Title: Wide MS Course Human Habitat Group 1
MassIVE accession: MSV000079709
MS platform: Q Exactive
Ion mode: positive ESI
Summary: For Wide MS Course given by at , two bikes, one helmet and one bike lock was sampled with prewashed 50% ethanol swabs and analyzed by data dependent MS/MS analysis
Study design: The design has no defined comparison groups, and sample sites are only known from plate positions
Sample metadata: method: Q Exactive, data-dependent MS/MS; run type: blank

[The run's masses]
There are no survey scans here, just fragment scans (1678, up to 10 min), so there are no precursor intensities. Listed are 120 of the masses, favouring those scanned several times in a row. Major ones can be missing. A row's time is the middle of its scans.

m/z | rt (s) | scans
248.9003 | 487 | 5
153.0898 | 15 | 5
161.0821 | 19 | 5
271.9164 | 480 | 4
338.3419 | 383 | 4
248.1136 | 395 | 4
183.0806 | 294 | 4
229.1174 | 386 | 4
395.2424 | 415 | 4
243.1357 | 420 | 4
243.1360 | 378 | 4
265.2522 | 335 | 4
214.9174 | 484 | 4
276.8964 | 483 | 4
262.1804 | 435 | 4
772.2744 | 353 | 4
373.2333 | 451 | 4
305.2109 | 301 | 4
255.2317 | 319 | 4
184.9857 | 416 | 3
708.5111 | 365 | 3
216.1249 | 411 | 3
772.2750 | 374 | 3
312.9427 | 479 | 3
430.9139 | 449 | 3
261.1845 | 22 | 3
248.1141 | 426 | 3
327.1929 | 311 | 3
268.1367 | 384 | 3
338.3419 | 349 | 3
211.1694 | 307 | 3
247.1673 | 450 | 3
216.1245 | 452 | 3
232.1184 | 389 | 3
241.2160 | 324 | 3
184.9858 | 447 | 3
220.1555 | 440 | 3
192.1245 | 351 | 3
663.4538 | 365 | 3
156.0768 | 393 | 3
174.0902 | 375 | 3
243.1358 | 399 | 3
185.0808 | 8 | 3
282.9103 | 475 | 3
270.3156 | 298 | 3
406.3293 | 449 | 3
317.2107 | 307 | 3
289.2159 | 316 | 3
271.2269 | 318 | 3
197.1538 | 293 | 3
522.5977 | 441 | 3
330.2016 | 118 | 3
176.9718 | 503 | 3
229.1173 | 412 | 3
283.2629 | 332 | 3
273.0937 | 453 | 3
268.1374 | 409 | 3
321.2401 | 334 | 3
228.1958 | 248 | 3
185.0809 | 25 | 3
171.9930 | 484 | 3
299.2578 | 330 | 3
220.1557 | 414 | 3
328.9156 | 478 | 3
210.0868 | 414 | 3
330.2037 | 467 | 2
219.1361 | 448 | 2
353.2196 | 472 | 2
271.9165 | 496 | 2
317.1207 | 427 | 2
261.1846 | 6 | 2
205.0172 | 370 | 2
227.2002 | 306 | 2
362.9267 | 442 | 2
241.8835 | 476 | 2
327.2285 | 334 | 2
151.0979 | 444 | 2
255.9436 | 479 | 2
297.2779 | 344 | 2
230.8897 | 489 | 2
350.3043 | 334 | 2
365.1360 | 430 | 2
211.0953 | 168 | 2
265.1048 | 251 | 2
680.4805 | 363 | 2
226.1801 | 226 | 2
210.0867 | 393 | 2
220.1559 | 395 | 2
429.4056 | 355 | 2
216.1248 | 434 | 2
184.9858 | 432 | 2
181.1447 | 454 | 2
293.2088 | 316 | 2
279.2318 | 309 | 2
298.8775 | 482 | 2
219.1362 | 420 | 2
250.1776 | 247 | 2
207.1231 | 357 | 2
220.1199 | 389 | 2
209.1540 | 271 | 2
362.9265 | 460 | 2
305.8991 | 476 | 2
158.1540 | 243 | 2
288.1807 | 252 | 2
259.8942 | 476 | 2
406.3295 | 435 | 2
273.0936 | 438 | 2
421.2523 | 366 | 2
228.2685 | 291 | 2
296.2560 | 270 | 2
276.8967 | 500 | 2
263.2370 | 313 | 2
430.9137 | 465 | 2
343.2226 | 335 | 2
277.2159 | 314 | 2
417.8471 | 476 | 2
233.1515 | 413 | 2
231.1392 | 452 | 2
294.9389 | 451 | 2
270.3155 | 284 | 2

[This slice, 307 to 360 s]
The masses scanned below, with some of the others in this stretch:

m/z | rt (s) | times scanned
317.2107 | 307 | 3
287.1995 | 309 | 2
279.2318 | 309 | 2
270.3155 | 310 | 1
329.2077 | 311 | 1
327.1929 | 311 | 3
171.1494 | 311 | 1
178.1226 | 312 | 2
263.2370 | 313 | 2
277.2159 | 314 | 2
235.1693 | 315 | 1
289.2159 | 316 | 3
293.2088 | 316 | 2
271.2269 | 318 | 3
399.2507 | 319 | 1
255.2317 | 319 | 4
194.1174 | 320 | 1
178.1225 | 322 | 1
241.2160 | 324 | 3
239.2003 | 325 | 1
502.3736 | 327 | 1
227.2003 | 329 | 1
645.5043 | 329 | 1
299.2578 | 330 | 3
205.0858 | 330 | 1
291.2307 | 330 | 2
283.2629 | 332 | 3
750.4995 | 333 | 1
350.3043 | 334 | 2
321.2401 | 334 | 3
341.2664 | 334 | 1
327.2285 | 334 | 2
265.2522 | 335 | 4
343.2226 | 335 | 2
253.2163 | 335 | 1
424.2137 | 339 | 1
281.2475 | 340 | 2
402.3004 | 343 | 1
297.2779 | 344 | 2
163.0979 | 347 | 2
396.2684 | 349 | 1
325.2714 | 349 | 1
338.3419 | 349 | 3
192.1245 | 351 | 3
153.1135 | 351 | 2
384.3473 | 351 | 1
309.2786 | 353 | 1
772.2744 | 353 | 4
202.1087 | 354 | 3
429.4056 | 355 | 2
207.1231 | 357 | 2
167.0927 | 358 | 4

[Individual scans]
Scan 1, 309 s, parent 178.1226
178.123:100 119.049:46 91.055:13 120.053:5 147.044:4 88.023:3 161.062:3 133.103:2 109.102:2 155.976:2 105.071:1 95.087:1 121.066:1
Composition C11H16NO+; not identified further.
Peak assignments: m/z 91.055 C7H7+ | m/z 119.049 C8H7O+ | m/z 178.123 precursor

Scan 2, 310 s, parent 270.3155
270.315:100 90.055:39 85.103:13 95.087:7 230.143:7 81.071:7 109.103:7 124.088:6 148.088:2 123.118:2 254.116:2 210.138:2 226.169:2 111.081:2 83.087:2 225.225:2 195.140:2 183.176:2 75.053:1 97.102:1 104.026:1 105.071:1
Ion formula probably C18H40N+. This scan alone may not settle the call.

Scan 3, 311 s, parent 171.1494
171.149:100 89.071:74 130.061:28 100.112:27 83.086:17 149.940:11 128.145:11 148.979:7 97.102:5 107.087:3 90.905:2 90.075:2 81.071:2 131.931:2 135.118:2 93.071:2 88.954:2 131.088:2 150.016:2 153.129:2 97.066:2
Likely formula C9H18N2O ([M+H]+, ion C9H19N2O+).
Peak assignments: m/z 83.086 C6H11+ | m/z 89.071 C3H9N2O+ | m/z 100.112 C6H14N+ | m/z 171.149 precursor
Structure candidates for C9H18N2O [M+H]+, most likely first: 1-Cyclohexyl-3-ethylurea, CCNC(=O)NC1CCCCC1, p=0.13 | other, p=0.87

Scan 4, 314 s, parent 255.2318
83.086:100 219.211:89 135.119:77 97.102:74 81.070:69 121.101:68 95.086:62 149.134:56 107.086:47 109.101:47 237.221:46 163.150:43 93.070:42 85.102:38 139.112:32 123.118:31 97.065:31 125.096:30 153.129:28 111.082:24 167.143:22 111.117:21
Composition C16H31O2+; not identified further.
Peak assignments: m/z 81.070 C6H9+ | m/z 83.086 C6H11+ | m/z 85.102 C6H13+ | m/z 93.070 C7H9+ | m/z 95.086 C7H11+ | m/z 97.065 C6H9O+ | m/z 97.102 C7H13+ | m/z 107.086 C8H11+ | m/z 109.101 C8H13+ | m/z 111.117 C8H15+ | m/z 121.101 C9H13+ | m/z 125.096 C8H13O+ | m/z 139.112 C9H15O+ | m/z 167.143 C11H19O+ | m/z 219.211 C16H27+ | m/z 237.221 C16H29O+

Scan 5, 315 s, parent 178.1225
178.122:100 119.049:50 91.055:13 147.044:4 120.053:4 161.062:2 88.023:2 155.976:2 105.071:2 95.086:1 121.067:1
Composition C11H16NO+; not identified further.
Peak assignments: m/z 91.055 C7H7+ | m/z 119.049 C8H7O+ | m/z 178.122 precursor

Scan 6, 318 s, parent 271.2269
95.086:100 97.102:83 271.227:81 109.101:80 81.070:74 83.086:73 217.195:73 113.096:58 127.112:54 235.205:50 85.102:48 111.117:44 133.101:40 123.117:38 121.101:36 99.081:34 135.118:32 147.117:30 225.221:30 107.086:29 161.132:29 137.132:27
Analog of 12-Hydroxy lauric acid (O=C(O)CCCCCCCCCCCO); mass difference +54.0470, +C4H6. Likely C16H30O3, observed as [M+H]+. Treat the relationship as a lead only.
Peak assignments: m/z 81.070 C6H9+ | m/z 83.086 C6H11+ | m/z 85.102 C6H13+ | m/z 95.086 C7H11+ | m/z 97.102 C7H13+ | m/z 99.081 C6H11O+ | m/z 107.086 C8H11+ | m/z 109.101 C8H13+ | m/z 111.117 C8H15+ | m/z 113.096 C7H13O+ | m/z 121.101 C9H13+ | m/z 123.117 C9H15+ | m/z 127.112 C8H15O+ | m/z 133.101 C10H13+ | m/z 137.132 C10H17+ | m/z 147.117 C11H15+ | m/z 217.195 C16H25+ | m/z 235.205 C16H27O+ | m/z 271.227 precursor

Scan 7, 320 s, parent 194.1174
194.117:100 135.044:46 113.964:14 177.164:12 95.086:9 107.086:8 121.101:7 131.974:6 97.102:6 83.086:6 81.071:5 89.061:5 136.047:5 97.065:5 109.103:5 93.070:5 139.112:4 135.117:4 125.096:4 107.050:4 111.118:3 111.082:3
Composition C11H16NO2+; not identified further.
Peak assignments: m/z 83.086 C6H11+ | m/z 93.070 C7H9+ | m/z 95.086 C7H11+ | m/z 97.065 C6H9O+ | m/z 97.102 C7H13+ | m/z 107.050 C7H7O+ | m/z 107.086 C8H11+ | m/z 121.101 C9H13+ | m/z 125.096 C8H13O+ | m/z 135.044 C8H7O2+ | m/z 135.117 C10H15+ | m/z 139.112 C9H15O+ | m/z 194.117 precursor
Structure candidates for C11H16NO2 [M]+, most likely first: (4-carboxyphenyl)methyl-trimethylazanium, C[N+](C)(C)Cc1ccc(C(=O)O)cc1, p=0.12 | other, p=0.88

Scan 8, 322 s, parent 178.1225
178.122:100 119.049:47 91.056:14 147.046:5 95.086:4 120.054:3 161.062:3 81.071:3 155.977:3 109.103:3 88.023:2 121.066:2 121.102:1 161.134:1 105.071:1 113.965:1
Composition C11H16NO+; not identified further.
Peak assignments: m/z 95.086 C7H11+ | m/z 119.049 C8H7O+ | m/z 178.122 precursor

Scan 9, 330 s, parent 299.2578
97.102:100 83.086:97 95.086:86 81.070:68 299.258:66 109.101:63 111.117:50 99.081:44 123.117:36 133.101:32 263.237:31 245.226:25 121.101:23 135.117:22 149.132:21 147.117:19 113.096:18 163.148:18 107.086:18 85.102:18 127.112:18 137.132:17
Level 3: related to FA 18:2, with +H2O (+18.0106 Da). Ion formula C18H35O3+. Suggests water added: a hydrated form, or a less dehydrated ion of the same compound. The formula is firmer than the structure.
Peak assignments: m/z 81.070 C6H9+ | m/z 83.086 C6H11+ | m/z 85.102 C6H13+ | m/z 95.086 C7H11+ | m/z 97.102 C7H13+ | m/z 99.081 C6H11O+ | m/z 107.086 C8H11+ | m/z 109.101 C8H13+ | m/z 111.117 C8H15+ | m/z 113.096 C7H13O+ | m/z 121.101 C9H13+ | m/z 123.117 C9H15+ | m/z 127.112 C8H15O+ | m/z 133.101 C10H13+ | m/z 135.117 C10H15+ | m/z 137.132 C10H17+ | m/z 147.117 C11H15+ | m/z 149.132 C11H17+ | m/z 163.148 C12H19+ | m/z 245.226 C18H29+ | m/z 299.258 precursor

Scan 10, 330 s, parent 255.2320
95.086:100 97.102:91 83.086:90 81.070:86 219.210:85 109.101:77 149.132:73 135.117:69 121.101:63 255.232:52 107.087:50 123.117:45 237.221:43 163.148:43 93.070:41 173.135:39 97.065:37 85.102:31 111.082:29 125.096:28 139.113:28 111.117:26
Composition C16H31O2+; not identified further.
Peak assignments: m/z 81.070 C6H9+ | m/z 83.086 C6H11+ | m/z 85.102 C6H13+ | m/z 93.070 C7H9+ | m/z 95.086 C7H11+ | m/z 97.065 C6H9O+ | m/z 97.102 C7H13+ | m/z 109.101 C8H13+ | m/z 111.117 C8H15+ | m/z 121.101 C9H13+ | m/z 123.117 C9H15+ | m/z 125.096 C8H13O+ | m/z 135.117 C10H15+ | m/z 219.210 C16H27+ | m/z 237.221 C16H29O+ | m/z 255.232 precursor

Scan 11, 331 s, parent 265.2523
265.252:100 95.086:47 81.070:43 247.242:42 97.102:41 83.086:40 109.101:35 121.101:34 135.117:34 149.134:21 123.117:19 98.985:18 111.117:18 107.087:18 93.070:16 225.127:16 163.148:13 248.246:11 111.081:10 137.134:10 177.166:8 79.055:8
Composition C18H33O+; not identified further.
Peak assignments: m/z 79.055 C6H7+ | m/z 81.070 C6H9+ | m/z 83.086 C6H11+ | m/z 93.070 C7H9+ | m/z 95.086 C7H11+ | m/z 97.102 C7H13+ | m/z 109.101 C8H13+ | m/z 111.081 C7H11O+ | m/z 111.117 C8H15+ | m/z 121.101 C9H13+ | m/z 123.117 C9H15+ | m/z 135.117 C10H15+ | m/z 163.148 C12H19+ | m/z 247.242 C18H31+ | m/z 265.252 precursor

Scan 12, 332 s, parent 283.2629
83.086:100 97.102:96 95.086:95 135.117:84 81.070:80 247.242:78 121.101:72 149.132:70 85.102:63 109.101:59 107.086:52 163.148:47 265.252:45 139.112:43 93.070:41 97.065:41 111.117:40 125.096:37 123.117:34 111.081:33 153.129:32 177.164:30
Composition C18H35O2+; not identified further.
Peak assignments: m/z 81.070 C6H9+ | m/z 83.086 C6H11+ | m/z 85.102 C6H13+ | m/z 93.070 C7H9+ | m/z 95.086 C7H11+ | m/z 97.065 C6H9O+ | m/z 97.102 C7H13+ | m/z 107.086 C8H11+ | m/z 109.101 C8H13+ | m/z 111.081 C7H11O+ | m/z 111.117 C8H15+ | m/z 121.101 C9H13+ | m/z 123.117 C9H15+ | m/z 125.096 C8H13O+ | m/z 135.117 C10H15+ | m/z 139.112 C9H15O+ | m/z 149.132 C11H17+ | m/z 247.242 C18H31+

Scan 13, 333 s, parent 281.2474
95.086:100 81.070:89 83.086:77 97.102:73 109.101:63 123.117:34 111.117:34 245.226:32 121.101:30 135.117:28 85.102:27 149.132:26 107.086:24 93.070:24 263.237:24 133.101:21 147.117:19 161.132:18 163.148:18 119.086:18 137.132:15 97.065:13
Composition C18H33O2+; not identified further.
Peak assignments: m/z 81.070 C6H9+ | m/z 83.086 C6H11+ | m/z 85.102 C6H13+ | m/z 93.070 C7H9+ | m/z 95.086 C7H11+ | m/z 97.065 C6H9O+ | m/z 97.102 C7H13+ | m/z 107.086 C8H11+ | m/z 109.101 C8H13+ | m/z 111.117 C8H15+ | m/z 119.086 C9H11+ | m/z 121.101 C9H13+ | m/z 123.117 C9H15+ | m/z 133.101 C10H13+ | m/z 135.117 C10H15+ | m/z 137.132 C10H17+ | m/z 147.117 C11H15+ | m/z 149.132 C11H17+ | m/z 163.148 C12H19+

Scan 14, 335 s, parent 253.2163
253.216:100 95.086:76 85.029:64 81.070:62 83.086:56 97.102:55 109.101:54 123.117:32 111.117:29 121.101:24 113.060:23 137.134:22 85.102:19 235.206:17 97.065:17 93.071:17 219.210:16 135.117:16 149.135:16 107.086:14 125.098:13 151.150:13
Composition C16H29O2+; not identified further.
Peak assignments: m/z 81.070 C6H9+ | m/z 83.086 C6H11+ | m/z 85.029 C4H5O2+ | m/z 85.102 C6H13+ | m/z 95.086 C7H11+ | m/z 97.065 C6H9O+ | m/z 97.102 C7H13+ | m/z 107.086 C8H11+ | m/z 109.101 C8H13+ | m/z 111.117 C8H15+ | m/z 113.060 C6H9O2+ | m/z 121.101 C9H13+ | m/z 123.117 C9H15+ | m/z 135.117 C10H15+ | m/z 235.206 C16H27O+ | m/z 253.216 precursor

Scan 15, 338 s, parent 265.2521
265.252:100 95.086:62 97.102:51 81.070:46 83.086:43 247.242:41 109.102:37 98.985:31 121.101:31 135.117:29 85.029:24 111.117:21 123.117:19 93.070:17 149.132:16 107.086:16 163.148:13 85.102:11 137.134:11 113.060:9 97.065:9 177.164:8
Composition C18H33O+; not identified further.
Peak assignments: m/z 81.070 C6H9+ | m/z 83.086 C6H11+ | m/z 85.102 C6H13+ | m/z 93.070 C7H9+ | m/z 95.086 C7H11+ | m/z 97.065 C6H9O+ | m/z 97.102 C7H13+ | m/z 107.086 C8H11+ | m/z 109.102 C8H13+ | m/z 111.117 C8H15+ | m/z 121.101 C9H13+ | m/z 123.117 C9H15+ | m/z 135.117 C10H15+ | m/z 149.132 C11H17+ | m/z 163.148 C12H19+ | m/z 177.164 C13H21+ | m/z 247.242 C18H31+ | m/z 265.252 precursor

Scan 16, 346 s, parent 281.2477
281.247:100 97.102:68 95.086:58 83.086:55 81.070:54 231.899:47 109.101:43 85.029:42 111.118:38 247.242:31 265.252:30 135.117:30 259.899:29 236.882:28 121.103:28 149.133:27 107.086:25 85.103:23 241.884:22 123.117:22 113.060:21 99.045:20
Composition C18H33O2+; not identified further.
Peak assignments: m/z 81.070 C6H9+ | m/z 83.086 C6H11+ | m/z 85.029 C4H5O2+ | m/z 95.086 C7H11+ | m/z 97.102 C7H13+ | m/z 99.045 C5H7O2+ | m/z 107.086 C8H11+ | m/z 109.101 C8H13+ | m/z 113.060 C6H9O2+ | m/z 123.117 C9H15+ | m/z 135.117 C10H15+ | m/z 149.133 C11H17+ | m/z 281.247 precursor

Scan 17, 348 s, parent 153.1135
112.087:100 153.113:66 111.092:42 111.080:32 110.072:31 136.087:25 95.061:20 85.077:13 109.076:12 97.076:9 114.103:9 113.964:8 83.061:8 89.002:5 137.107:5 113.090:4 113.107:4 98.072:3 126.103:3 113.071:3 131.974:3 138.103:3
Composition C7H13N4+; not identified further.
Peak assignments: m/z 83.061 C4H7N2+ | m/z 85.077 C4H9N2+ | m/z 95.061 C5H7N2+ | m/z 97.076 C5H9N2+ | m/z 109.076 C6H9N2+ | m/z 110.072 C5H8N3+ | m/z 111.092 C6H11N2+ | m/z 112.087 C5H10N3+ | m/z 113.107 C6H13N2+ | m/z 114.103 C5H12N3+ | m/z 136.087 C7H10N3+ | m/z 153.113 precursor

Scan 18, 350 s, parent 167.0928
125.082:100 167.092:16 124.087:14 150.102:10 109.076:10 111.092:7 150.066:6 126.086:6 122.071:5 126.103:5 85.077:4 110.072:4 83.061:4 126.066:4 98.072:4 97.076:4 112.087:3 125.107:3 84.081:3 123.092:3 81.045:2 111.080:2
Composition C7H11N4O+; not identified further. Class: Organonitrogen compounds.
Peak assignments: m/z 83.061 C4H7N2+ | m/z 85.077 C4H9N2+ | m/z 109.076 C6H9N2+ | m/z 110.072 C5H8N3+ | m/z 111.092 C6H11N2+ | m/z 122.071 C6H8N3+ | m/z 124.087 C6H10N3+ | m/z 125.082 C5H9N4+ | m/z 150.066 C7H8N3O+ | m/z 167.092 precursor

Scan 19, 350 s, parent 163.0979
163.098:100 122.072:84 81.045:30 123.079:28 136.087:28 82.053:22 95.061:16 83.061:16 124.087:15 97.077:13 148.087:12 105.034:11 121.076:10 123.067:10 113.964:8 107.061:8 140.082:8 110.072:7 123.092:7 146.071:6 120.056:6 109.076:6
Composition C8H11N4+; not identified further.
Peak assignments: m/z 81.045 C4H5N2+ | m/z 83.061 C4H7N2+ | m/z 95.061 C5H7N2+ | m/z 97.077 C5H9N2+ | m/z 107.061 C6H7N2+ | m/z 109.076 C6H9N2+ | m/z 110.072 C5H8N3+ | m/z 120.056 C6H6N3+ | m/z 121.076 C7H9N2+ | m/z 122.072 C6H8N3+ | m/z 123.067 C5H7N4+ | m/z 123.079 C6H9N3+• | m/z 123.092 C7H11N2+ | m/z 124.087 C6H10N3+ | m/z 136.087 C7H10N3+ | m/z 146.071 C8H8N3+ | m/z 163.098 precursor

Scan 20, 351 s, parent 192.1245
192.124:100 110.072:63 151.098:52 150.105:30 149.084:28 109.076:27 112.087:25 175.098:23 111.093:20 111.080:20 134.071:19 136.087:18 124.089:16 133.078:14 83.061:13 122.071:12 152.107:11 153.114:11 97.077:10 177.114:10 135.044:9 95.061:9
Composition C9H14N5+; not identified further.
Peak assignments: m/z 83.061 C4H7N2+ | m/z 95.061 C5H7N2+ | m/z 109.076 C6H9N2+ | m/z 110.072 C5H8N3+ | m/z 112.087 C5H10N3+ | m/z 122.071 C6H8N3+ | m/z 134.071 C7H8N3+ | m/z 136.087 C7H10N3+ | m/z 151.098 C7H11N4+ | m/z 153.114 C7H13N4+ | m/z 175.098 C9H11N4+ | m/z 192.124 precursor

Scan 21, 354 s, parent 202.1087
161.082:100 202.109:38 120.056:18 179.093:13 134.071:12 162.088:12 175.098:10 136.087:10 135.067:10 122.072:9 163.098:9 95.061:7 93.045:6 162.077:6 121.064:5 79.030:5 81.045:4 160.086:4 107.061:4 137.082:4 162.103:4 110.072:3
Composition C10H12N5+; not identified further.
Peak assignments: m/z 79.030 C4H3N2+ | m/z 81.045 C4H5N2+ | m/z 93.045 C5H5N2+ | m/z 95.061 C5H7N2+ | m/z 120.056 C6H6N3+ | m/z 122.072 C6H8N3+ | m/z 134.071 C7H8N3+ | m/z 135.067 C6H7N4+ | m/z 136.087 C7H10N3+ | m/z 161.082 C8H9N4+ | m/z 162.077 C7H8N5+ | m/z 163.098 C8H11N4+ | m/z 175.098 C9H11N4+ | m/z 202.109 precursor

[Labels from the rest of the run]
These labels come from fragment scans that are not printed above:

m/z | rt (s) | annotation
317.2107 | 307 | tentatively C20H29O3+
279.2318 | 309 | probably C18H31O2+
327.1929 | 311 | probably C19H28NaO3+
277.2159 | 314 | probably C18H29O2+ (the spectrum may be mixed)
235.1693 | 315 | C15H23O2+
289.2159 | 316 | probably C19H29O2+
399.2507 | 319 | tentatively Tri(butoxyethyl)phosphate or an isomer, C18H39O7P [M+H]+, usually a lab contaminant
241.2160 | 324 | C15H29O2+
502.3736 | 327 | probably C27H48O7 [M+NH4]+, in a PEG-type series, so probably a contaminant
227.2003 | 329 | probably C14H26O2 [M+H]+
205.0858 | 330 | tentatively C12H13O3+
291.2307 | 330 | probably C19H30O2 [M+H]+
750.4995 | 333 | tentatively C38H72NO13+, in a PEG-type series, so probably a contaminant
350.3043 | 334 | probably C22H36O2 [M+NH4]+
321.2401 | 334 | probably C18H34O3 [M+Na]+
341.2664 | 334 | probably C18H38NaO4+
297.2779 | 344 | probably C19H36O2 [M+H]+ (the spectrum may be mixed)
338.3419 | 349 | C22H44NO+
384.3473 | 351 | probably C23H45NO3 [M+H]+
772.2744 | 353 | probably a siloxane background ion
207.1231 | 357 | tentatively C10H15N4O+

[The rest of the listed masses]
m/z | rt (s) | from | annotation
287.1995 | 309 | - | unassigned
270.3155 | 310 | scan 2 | tentatively C18H40N+
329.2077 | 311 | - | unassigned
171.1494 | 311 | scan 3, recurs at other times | probably C9H18N2O [M+H]+ (perhaps background, or a peak's tail)
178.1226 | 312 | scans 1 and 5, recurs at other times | C11H16NO+ (perhaps background, or a peak's tail)
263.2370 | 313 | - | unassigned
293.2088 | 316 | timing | probably [M+Na]+ of the molecule that gives 271.2269 (C16H30O3)
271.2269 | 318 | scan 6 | probably C16H30O3 [M+H]+
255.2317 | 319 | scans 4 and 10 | C16H31O2+
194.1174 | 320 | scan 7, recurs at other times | C11H16NO2+ (perhaps background, or a peak's tail)
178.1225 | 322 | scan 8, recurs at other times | C11H16NO+ (perhaps background, or a peak's tail)
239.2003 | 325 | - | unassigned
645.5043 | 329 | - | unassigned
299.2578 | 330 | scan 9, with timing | probably [M+H]+ of the molecule that gives 321.2401 (C18H34O3)
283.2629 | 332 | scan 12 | C18H35O2+
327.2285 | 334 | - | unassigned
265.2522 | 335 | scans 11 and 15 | C18H33O+
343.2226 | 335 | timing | probably [M+2Na-H]+ of the molecule that gives 321.2401 (C18H34O3)
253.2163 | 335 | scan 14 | C16H29O2+
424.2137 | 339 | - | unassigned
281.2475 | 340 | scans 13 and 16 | C18H33O2+
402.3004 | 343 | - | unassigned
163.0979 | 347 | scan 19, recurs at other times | C8H11N4+ (perhaps background, or a peak's tail)
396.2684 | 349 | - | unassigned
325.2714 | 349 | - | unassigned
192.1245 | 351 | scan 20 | C9H14N5+
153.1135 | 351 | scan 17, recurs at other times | C7H13N4+ (perhaps background, or a peak's tail)
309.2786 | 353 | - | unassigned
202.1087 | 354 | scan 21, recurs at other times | C10H12N5+ (perhaps background, or a peak's tail)
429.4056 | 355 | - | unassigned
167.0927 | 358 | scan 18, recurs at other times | C7H11N4O+ (perhaps background, or a peak's tail)

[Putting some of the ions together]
- At 318 s, 2 masses probably come from one molecule, C16H30O3: 271.2269 [M+H]+ and 293.2088 [M+Na]+.
- At 334 s, 3 masses probably come from one molecule, C18H34O3: 321.2401 [M+Na]+, 299.2578 [M+H]+ and 343.2226 [M+2Na-H]+.